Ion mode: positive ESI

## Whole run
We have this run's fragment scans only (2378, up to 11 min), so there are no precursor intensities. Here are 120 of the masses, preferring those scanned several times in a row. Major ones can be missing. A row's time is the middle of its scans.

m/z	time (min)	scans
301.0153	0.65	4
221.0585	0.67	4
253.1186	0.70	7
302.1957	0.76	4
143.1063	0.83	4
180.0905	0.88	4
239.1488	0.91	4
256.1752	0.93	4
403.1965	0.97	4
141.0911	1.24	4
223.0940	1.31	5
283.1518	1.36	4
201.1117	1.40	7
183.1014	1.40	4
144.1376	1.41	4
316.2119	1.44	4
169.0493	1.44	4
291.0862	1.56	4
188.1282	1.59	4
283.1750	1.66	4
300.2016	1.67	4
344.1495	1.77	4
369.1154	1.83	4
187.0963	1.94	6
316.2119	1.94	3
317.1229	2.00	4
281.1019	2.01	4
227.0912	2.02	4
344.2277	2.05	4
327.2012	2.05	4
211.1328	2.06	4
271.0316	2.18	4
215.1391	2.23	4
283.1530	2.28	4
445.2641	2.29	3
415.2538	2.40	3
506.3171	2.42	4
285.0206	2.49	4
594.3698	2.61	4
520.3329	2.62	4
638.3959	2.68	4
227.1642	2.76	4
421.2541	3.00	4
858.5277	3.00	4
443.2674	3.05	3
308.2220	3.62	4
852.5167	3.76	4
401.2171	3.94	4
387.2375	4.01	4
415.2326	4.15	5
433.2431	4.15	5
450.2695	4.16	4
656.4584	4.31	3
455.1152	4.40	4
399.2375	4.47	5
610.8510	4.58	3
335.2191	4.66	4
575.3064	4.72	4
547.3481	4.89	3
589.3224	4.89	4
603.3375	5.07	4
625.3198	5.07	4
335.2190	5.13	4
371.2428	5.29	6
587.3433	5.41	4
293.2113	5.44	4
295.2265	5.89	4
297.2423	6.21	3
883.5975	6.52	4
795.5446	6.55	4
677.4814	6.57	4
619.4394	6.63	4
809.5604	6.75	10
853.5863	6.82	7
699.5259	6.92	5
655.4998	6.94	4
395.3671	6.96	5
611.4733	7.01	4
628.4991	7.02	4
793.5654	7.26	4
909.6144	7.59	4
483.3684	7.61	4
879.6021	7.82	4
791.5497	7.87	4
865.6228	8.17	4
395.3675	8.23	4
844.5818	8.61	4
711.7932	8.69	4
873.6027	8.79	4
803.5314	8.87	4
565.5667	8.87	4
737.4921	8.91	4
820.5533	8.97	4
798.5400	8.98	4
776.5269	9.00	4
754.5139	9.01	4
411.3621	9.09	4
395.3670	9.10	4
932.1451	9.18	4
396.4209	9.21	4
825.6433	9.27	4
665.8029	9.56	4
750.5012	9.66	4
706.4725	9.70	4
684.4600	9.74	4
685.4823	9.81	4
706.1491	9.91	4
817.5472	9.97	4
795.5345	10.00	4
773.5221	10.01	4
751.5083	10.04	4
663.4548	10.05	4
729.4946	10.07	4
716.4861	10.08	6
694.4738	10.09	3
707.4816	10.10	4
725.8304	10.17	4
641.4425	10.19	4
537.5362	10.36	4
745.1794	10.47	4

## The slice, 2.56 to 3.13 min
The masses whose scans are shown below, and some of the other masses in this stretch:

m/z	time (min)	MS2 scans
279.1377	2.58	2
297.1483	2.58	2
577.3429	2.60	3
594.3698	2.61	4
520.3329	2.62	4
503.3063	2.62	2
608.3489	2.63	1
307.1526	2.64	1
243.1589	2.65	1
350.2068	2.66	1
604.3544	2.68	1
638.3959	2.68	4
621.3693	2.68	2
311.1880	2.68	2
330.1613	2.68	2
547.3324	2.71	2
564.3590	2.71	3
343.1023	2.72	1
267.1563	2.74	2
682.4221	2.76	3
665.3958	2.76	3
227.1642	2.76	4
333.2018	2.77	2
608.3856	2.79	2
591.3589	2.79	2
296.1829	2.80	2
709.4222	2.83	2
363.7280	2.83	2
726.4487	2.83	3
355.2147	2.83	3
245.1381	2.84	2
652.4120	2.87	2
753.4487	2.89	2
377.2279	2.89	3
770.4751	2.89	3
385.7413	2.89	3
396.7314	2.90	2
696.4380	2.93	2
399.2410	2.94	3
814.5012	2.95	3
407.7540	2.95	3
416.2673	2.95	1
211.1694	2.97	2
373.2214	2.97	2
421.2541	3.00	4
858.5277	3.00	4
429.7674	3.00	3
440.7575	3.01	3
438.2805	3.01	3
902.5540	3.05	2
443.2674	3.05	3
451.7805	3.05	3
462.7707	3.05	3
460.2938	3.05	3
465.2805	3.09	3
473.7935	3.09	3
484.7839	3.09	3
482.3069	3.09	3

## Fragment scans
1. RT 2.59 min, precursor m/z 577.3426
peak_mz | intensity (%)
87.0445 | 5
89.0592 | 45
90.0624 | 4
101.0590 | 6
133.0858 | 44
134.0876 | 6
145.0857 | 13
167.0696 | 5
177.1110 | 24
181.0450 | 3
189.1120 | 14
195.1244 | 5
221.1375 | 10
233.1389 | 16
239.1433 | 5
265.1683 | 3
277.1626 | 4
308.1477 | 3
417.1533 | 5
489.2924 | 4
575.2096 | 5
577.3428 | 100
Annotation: C25H53O14+; most likely C25H52O14 as [M+H]+. No structure assigned. Confidence 0.80.
Peak formulas, by exact mass:
577.3428 precursor
239.1433 C17H19O+
233.1389 C11H21O5+
221.1375 C10H21O5+
189.1120 C9H17O4+
167.0696 C9H11O3+
145.0857 C7H13O3+
101.0590 C5H9O2+
89.0592 C4H9O2+
87.0445 C4H7O2+

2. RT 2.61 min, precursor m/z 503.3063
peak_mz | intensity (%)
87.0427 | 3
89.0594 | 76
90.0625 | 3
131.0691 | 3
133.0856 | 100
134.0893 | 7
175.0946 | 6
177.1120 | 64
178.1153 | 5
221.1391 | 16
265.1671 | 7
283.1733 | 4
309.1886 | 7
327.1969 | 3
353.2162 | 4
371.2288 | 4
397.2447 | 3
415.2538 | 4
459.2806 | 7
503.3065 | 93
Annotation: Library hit: undecaethylene glycol; C22H46O12; [M+H]+; OCCOCCOCCOCCOCCOCCOCCOCCOCCOCCOCCO.
Peak formulas, by exact mass:
503.3065 precursor
459.2806 C20H43O11+ (C2H4O lost)
131.0691 C6H11O3+
89.0594 C4H9O2+ (piece *CCOCCO)

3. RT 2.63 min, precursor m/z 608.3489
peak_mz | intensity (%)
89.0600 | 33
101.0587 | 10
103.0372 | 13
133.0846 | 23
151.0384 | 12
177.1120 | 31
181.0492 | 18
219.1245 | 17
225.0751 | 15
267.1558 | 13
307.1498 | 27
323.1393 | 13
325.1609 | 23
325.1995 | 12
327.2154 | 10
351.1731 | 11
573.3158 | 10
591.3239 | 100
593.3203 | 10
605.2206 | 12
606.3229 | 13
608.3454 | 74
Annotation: Low-mass fragments fit 89.0600 C4H9O2+. Possible markers: 89.0600 (polyethylene glycol unit). No confident formula. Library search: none.

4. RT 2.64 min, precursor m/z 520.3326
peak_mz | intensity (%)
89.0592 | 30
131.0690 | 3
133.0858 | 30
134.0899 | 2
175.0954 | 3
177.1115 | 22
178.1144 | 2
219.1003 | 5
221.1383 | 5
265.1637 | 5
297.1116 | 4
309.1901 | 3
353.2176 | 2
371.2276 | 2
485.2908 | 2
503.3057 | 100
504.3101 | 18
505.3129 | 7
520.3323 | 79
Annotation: Elutes with scan 2, and together they fit one molecule, C22H46O12, as [M+H]+ there and [M+NH4]+ here. Likely undecaethylene glycol, OCCOCCOCCOCCOCCOCCOCCOCCOCCOCCOCCO (C22H46O12, [M+NH4]+). Confidence 0.86.
Peak formulas, by exact mass:
520.3323 precursor
503.3057 C22H47O12+ (NH3 lost)
265.1637 C12H25O6+ (piece *CCOCCOCCOCCOCCOCCO)
221.1383 C10H21O5+ (piece *CCOCCOCCOCCOCCO)
219.1003 C13H15O3+
89.0592 C4H9O2+ (piece *CCOCCO)
Chance of each structure for C22H46O12 [M+NH4]+:
undecaethylene glycol, OCCOCCOCCOCCOCCOCCOCCOCCOCCOCCOCCO, p=0.86
not listed, p=0.14

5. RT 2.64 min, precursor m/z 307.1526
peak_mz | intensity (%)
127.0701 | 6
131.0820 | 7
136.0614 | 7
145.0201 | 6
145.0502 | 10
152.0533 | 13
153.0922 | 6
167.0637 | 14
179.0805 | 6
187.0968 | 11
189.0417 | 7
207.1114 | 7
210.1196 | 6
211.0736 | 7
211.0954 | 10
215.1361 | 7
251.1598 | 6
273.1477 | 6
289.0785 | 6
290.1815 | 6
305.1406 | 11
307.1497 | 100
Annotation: Best ion formula, uncertain: C15H24NaO5+. This scan alone may not settle the call.

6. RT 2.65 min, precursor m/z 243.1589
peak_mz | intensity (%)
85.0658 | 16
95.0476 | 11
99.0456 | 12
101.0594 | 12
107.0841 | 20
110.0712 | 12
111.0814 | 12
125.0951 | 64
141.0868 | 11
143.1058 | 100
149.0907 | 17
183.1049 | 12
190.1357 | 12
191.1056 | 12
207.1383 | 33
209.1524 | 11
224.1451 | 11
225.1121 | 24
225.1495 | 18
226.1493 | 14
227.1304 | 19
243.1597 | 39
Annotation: Best ion formula, uncertain: C13H23O4+.

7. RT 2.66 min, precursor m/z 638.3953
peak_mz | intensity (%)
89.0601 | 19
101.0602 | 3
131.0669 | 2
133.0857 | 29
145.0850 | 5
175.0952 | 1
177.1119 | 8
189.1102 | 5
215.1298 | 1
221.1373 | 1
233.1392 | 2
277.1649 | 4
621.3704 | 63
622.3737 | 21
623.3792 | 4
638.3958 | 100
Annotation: C27H60NO15+; most likely C27H56O15 as [M+NH4]+. No structure assigned. Confidence 0.77. Likely class: Glycerolipids.
Peak formulas, by exact mass:
638.3958 precursor
621.3704 C27H57O15+ (NH3 lost)
277.1649 C13H25O6+
145.0850 C7H13O3+
101.0602 C5H9O2+
89.0601 C4H9O2+

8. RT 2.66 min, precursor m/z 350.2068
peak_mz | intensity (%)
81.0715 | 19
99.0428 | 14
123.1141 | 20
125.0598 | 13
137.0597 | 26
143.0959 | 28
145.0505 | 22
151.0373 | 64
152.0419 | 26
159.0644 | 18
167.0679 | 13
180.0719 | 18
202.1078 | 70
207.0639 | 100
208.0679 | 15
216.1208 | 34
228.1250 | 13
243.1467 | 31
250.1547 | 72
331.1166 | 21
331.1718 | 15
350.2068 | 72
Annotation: Low-mass fragments fit 145.0505 C7H5N4+, 137.0597 C8H9O2+, 125.0598 C7H9O2+. No confident formula. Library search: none.

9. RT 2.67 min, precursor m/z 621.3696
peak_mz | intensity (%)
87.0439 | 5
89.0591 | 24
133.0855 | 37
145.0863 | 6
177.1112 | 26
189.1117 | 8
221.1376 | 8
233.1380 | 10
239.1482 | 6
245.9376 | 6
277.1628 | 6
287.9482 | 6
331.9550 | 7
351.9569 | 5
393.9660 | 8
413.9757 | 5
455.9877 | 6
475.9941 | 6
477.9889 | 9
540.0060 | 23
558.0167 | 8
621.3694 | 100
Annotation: Appears at about the same time as scan 7, and together they fit one molecule, C27H56O15, as [M+NH4]+ there and [M+H]+ here. That would make the ion C27H57O15+.
Peak formulas, by exact mass:
621.3694 precursor
239.1482 C10H23O6+
233.1380 C11H21O5+
221.1376 C10H21O5+
189.1117 C9H17O4+
145.0863 C7H13O3+
89.0591 C4H9O2+
87.0439 C4H7O2+

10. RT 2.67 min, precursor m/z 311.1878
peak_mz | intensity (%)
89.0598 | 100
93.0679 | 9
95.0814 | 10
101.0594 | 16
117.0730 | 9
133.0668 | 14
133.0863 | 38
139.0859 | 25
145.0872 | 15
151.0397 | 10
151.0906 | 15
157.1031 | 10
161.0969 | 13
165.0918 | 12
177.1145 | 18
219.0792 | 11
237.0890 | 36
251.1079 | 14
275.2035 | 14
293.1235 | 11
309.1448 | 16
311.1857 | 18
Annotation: Low-mass fragments fit 101.0594 C5H9O2+, 89.0598 C4H9O2+. Possible markers: 89.0598 (polyethylene glycol unit). No confident formula. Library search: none.

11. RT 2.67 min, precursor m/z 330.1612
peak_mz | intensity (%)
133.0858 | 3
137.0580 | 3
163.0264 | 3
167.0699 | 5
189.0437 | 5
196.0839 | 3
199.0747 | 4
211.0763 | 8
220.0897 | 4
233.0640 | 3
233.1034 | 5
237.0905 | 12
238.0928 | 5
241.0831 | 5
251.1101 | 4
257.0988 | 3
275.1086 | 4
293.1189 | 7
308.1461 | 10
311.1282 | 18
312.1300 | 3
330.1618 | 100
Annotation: No confident formula. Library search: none.

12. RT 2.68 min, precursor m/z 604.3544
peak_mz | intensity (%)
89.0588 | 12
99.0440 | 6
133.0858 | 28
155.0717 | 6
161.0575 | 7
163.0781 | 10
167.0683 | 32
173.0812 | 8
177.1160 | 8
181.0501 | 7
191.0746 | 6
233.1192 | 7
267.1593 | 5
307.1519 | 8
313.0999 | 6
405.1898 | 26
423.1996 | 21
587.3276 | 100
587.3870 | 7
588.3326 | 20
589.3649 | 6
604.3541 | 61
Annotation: Neutral losses: NH3 to 587.3276. Low-mass fragments fit 99.0440 C5H7O2+. No confident formula. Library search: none.

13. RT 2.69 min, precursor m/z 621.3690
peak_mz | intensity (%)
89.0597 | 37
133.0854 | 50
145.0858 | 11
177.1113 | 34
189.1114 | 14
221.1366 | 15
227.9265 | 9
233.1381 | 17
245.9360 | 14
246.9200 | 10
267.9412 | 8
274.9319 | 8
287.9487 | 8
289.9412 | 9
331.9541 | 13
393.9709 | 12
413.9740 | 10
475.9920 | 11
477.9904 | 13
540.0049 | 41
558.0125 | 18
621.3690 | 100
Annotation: Elutes with scan 7, and the two masses fit one molecule, C27H56O15, as [M+NH4]+ there and [M+H]+ here. Tentatively OCCOCCOCCOCCOCCOCCOCCOCCOCCOCCOCCOCOCCOCCO or a related isomer (C27H56O15, [M+H]+).

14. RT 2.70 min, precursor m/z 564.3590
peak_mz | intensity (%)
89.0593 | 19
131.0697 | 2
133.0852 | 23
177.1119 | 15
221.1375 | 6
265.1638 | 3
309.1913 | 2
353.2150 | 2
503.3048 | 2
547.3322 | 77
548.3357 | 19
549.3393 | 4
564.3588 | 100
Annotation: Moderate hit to dodecaethylene glycol, OCCOCCOCCOCCOCCOCCOCCOCCOCCOCCOCCOCCO; C24H50O13 as [M+NH4]+. The formula is firmer than the structure.
Peak formulas, by exact mass:
564.3588 precursor
547.3322 C24H51O13+ (NH3 lost)
503.3048 C22H47O12+ (C2H7NO lost)
309.1913 C14H29O7+
265.1638 C12H25O6+
221.1375 C10H21O5+
131.0697 C6H11O3+
89.0593 C4H9O2+

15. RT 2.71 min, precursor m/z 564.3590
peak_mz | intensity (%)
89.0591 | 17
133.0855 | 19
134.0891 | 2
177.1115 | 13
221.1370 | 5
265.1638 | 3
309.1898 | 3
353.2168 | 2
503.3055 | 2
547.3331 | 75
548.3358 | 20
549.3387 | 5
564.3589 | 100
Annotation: Level 3: C24H50O13 | [M+NH4]+ | dodecaethylene glycol or isomer | OCCOCCOCCOCCOCCOCCOCCOCCOCCOCCOCCOCCO.
Peak formulas, by exact mass:
564.3589 precursor
547.3331 C24H51O13+ (NH3 lost)
503.3055 C22H47O12+ (C2H7NO lost)
309.1898 C14H29O7+
265.1638 C12H25O6+
221.1370 C10H21O5+
89.0591 C4H9O2+

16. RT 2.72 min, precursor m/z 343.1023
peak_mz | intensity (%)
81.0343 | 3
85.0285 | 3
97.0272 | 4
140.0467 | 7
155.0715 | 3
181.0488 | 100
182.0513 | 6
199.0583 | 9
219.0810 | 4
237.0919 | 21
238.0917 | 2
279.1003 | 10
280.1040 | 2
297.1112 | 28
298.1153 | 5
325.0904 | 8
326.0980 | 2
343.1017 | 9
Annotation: Ion formula C15H19O9+; adduct and structure open. This scan alone may not settle the call. Confidence 0.92.
Peak formulas, by exact mass:
343.1017 precursor
325.0904 C15H17O8+ (H2O lost)
181.0488 C9H9O4+ (C6H10O5 lost)

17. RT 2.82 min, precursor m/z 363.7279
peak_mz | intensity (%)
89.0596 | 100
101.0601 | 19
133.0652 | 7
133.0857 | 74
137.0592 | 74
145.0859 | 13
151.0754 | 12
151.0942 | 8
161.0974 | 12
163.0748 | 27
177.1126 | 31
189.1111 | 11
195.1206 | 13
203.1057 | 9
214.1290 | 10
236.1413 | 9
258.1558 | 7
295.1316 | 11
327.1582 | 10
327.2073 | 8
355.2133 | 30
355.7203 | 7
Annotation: Low-mass fragments fit 151.0754 C9H11O2+, 145.0859 C7H13O3+, 101.0601 C5H9O2+, 89.0596 C4H9O2+. Possible markers: 89.0596 (polyethylene glycol unit). No confident formula. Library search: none.

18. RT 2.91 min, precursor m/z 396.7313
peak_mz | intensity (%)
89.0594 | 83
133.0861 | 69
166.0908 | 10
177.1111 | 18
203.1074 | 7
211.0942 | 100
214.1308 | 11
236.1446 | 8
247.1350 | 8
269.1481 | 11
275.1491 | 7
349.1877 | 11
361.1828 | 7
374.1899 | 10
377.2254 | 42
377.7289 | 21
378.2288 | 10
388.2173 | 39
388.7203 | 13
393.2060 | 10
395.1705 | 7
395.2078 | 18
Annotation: Low-mass fragments fit 89.0594 C4H9O2+. Possible markers: 89.0594 (polyethylene glycol unit). No confident formula. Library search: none.

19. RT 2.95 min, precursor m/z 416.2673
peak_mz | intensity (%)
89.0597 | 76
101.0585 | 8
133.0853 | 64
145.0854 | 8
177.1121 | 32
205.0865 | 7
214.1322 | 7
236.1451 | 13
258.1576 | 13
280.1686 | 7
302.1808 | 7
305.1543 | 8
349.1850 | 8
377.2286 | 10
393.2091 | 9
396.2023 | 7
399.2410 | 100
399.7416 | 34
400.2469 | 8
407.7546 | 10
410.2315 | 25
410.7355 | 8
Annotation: Neutral losses: NH3 to 399.2410. Low-mass fragments fit 145.0854 C7H13O3+, 89.0597 C4H9O2+. Possible markers: 89.0597 (polyethylene glycol unit). Tentative formulas, best first: C20H39N3O4P+, score 0.20. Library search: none.

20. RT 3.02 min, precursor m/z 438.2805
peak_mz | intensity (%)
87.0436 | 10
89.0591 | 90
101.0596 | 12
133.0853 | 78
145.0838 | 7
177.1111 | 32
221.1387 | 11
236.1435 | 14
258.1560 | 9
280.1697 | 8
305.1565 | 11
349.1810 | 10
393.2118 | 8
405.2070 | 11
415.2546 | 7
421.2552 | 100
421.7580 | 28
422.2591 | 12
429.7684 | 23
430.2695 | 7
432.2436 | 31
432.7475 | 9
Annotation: Low-mass fragments fit 101.0596 C5H9O2+, 89.0591 C4H9O2+, 87.0436 C4H7O2+. Possible markers: 89.0591 (polyethylene glycol unit). Tentative formulas, best first: C19H40N3O8+, score 0.32. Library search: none.

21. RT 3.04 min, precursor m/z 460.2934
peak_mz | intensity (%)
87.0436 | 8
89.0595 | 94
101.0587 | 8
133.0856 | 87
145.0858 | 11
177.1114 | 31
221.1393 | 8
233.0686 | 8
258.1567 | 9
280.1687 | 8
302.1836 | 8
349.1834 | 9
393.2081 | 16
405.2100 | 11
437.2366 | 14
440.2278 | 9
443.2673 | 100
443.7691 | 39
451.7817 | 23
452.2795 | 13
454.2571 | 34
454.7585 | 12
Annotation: Neutral losses: NH3 to 443.2673. Low-mass fragments fit 145.0858 C7H13O3+, 89.0595 C4H9O2+, 87.0436 C4H7O2+. Possible markers: 89.0595 (polyethylene glycol unit). Tentative formulas, best first: C22H43N3O5P+, score 0.13. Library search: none.

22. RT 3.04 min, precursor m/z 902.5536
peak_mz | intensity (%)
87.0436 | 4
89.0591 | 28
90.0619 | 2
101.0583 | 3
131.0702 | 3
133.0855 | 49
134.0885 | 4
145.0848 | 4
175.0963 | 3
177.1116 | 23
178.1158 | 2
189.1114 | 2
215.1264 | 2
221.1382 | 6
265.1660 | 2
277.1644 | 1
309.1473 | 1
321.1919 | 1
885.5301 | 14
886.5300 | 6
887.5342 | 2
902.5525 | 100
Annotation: Best ion formula, uncertain: C39H84NO21+. Confidence 0.61.
Peak formulas, by exact mass:
902.5525 precursor
221.1382 C10H21O5+
175.0963 C8H15O4+
145.0848 C7H13O3+
131.0702 C6H11O3+
89.0591 C4H9O2+
87.0436 C4H7O2+

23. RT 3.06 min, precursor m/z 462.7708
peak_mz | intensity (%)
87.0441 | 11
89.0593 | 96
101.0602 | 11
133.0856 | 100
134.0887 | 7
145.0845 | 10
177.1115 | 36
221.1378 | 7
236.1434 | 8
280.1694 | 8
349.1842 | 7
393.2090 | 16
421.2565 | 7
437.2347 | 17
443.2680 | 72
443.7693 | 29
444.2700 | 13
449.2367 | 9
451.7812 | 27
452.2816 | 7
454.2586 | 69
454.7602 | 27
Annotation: Low-mass fragments fit 89.0593 C4H9O2+, 87.0441 C4H7O2+. Possible markers: 89.0593 (polyethylene glycol unit). No confident formula. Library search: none.

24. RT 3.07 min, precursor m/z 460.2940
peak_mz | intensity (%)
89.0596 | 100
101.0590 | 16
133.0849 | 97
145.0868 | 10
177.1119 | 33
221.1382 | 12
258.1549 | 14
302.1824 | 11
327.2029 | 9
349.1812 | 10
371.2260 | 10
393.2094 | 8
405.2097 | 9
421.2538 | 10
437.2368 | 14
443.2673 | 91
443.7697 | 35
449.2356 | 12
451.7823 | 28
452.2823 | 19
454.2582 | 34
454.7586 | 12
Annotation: Neutral losses: NH3 to 443.2673. Low-mass fragments fit 89.0596 C4H9O2+. Possible markers: 89.0596 (polyethylene glycol unit). No confident formula. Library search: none.

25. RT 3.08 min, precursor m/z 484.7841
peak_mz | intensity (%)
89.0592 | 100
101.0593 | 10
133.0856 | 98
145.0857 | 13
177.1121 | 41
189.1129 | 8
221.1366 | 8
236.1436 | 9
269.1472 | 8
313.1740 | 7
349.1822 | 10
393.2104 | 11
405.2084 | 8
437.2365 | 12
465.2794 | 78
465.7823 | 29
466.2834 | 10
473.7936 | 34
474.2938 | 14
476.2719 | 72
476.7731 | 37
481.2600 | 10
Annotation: Low-mass fragments fit 145.0857 C7H13O3+, 101.0593 C5H9O2+, 89.0592 C4H9O2+. Possible markers: 89.0592 (polyethylene glycol unit). No confident formula. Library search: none.

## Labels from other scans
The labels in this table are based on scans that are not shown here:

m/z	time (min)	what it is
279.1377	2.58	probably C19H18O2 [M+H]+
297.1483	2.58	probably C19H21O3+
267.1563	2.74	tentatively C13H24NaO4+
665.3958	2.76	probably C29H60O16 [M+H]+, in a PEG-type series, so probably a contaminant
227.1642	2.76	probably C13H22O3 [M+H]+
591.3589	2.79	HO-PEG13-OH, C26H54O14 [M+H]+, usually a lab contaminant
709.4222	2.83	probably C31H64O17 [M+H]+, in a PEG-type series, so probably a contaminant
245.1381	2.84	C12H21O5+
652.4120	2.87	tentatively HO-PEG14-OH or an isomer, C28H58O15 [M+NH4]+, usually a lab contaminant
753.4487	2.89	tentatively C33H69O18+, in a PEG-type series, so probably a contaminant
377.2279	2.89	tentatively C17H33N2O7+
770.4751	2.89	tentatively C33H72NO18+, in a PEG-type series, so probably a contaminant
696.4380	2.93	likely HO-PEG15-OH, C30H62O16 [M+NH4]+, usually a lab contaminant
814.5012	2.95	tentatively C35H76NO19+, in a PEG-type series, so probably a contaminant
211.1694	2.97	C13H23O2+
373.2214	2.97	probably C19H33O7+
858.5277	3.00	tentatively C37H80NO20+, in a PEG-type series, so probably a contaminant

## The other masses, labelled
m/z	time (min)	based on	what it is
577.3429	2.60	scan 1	probably C25H52O14 [M+H]+, in a PEG-type series, so probably a contaminant
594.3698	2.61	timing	probably [M+NH4]+ of the molecule that gives 577.3429 (C25H52O14), in a PEG-type series, so probably a contaminant
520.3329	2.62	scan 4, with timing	probably [M+NH4]+ of the molecule that gives 503.3063 (putatively undecaethylene glycol), usually a lab contaminant
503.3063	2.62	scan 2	putatively undecaethylene glycol, C22H46O12 [M+H]+, usually a lab contaminant
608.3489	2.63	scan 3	unassigned
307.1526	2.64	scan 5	tentatively C15H24NaO5+
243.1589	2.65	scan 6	tentatively C13H23O4+
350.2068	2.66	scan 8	unassigned
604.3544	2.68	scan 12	unassigned
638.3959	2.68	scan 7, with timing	probably [M+NH4]+ of the molecule that gives 621.3693 (tentatively OCCOCCOCCOCCOCCOCCOCCOCCOCCOCCOCCOCOCCOCCO or an isomer), usually a lab contaminant
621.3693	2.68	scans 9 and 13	tentatively OCCOCCOCCOCCOCCOCCOCCOCCOCCOCCOCCOCOCCOCCO or an isomer, C27H56O15 [M+H]+, usually a lab contaminant
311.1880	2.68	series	likely an ethoxylated polymer, in a series with steps of C2H4O
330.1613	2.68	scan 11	unassigned
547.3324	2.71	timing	probably [M+H]+ of the molecule that gives 564.3590 (tentatively dodecaethylene glycol or an isomer), usually a lab contaminant
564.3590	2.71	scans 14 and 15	tentatively dodecaethylene glycol or an isomer, C24H50O13 [M+NH4]+, usually a lab contaminant
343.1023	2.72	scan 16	probably C15H19O9+
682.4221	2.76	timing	probably [M+NH4]+ of the molecule that gives 665.3958 (C29H60O16), in a PEG-type series, so probably a contaminant
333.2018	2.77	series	likely an ethoxylated polymer, in a series with steps of C2H4O
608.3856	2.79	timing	probably [M+NH4]+ of the molecule that gives 591.3589 (HO-PEG13-OH), usually a lab contaminant
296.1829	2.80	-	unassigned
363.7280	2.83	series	likely an ethoxylated polymer, in a series with steps of C2H4O
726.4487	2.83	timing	probably [M+NH4]+ of the molecule that gives 709.4222 (C31H64O17), in a PEG-type series, so probably a contaminant
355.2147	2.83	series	likely an ethoxylated polymer, in a series with steps of C2H4O
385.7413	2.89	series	likely an ethoxylated polymer, in a series with steps of C2H4O
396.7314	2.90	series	likely an ethoxylated polymer, in a series with steps of C2H4O
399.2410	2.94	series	likely an ethoxylated polymer, in a series with steps of C2H4O
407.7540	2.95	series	likely an ethoxylated polymer, in a series with steps of C2H4O
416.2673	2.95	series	likely an ethoxylated polymer, in a series with steps of C2H4O
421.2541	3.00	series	likely an ethoxylated polymer, in a series with steps of C2H4O
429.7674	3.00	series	likely an ethoxylated polymer, in a series with steps of C2H4O
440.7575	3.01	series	likely an ethoxylated polymer, in a series with steps of C2H4O
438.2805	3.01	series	likely an ethoxylated polymer, in a series with steps of C2H4O
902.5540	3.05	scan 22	tentatively C39H84NO21+, in a PEG-type series, so probably a contaminant
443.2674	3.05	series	likely an ethoxylated polymer, in a series with steps of C2H4O
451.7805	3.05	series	likely an ethoxylated polymer, in a series with steps of C2H4O
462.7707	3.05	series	likely an ethoxylated polymer, in a series with steps of C2H4O
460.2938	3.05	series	likely an ethoxylated polymer, in a series with steps of C2H4O
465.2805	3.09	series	likely an ethoxylated polymer, in a series with steps of C2H4O
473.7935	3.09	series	likely an ethoxylated polymer, in a series with steps of C2H4O
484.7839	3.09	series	likely an ethoxylated polymer, in a series with steps of C2H4O
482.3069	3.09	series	likely an ethoxylated polymer, in a series with steps of C2H4O

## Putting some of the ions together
- At 2.60 min, 2 masses probably come from one molecule, C25H52O14, in a PEG-type series, so probably a contaminant: 577.3429 [M+H]+ and 594.3698 [M+NH4]+.
- At 2.62 min, 2 masses probably come from one molecule, putatively undecaethylene glycol (C22H46O12), usually a lab contaminant: 503.3063 [M+H]+ and 520.3329 [M+NH4]+.
- At 2.68 min, 2 masses probably come from one molecule, tentatively OCCOCCOCCOCCOCCOCCOCCOCCOCCOCCOCCOCOCCOCCO or an isomer (C27H56O15), usually a lab contaminant: 621.3693 [M+H]+ and 638.3959 [M+NH4]+.
- At 2.71 min, 2 masses probably come from one molecule, tentatively dodecaethylene glycol or an isomer (C24H50O13), usually a lab contaminant: 564.3590 [M+NH4]+ and 547.3324 [M+H]+.
- At 2.76 min, 2 masses probably come from one molecule, C29H60O16, in a PEG-type series, so probably a contaminant: 665.3958 [M+H]+ and 682.4221 [M+NH4]+.
- At 2.79 min, 2 masses probably come from one molecule, HO-PEG13-OH (C26H54O14), usually a lab contaminant: 591.3589 [M+H]+ and 608.3856 [M+NH4]+.
- At 2.83 min, 2 masses probably come from one molecule, C31H64O17, in a PEG-type series, so probably a contaminant: 709.4222 [M+H]+ and 726.4487 [M+NH4]+.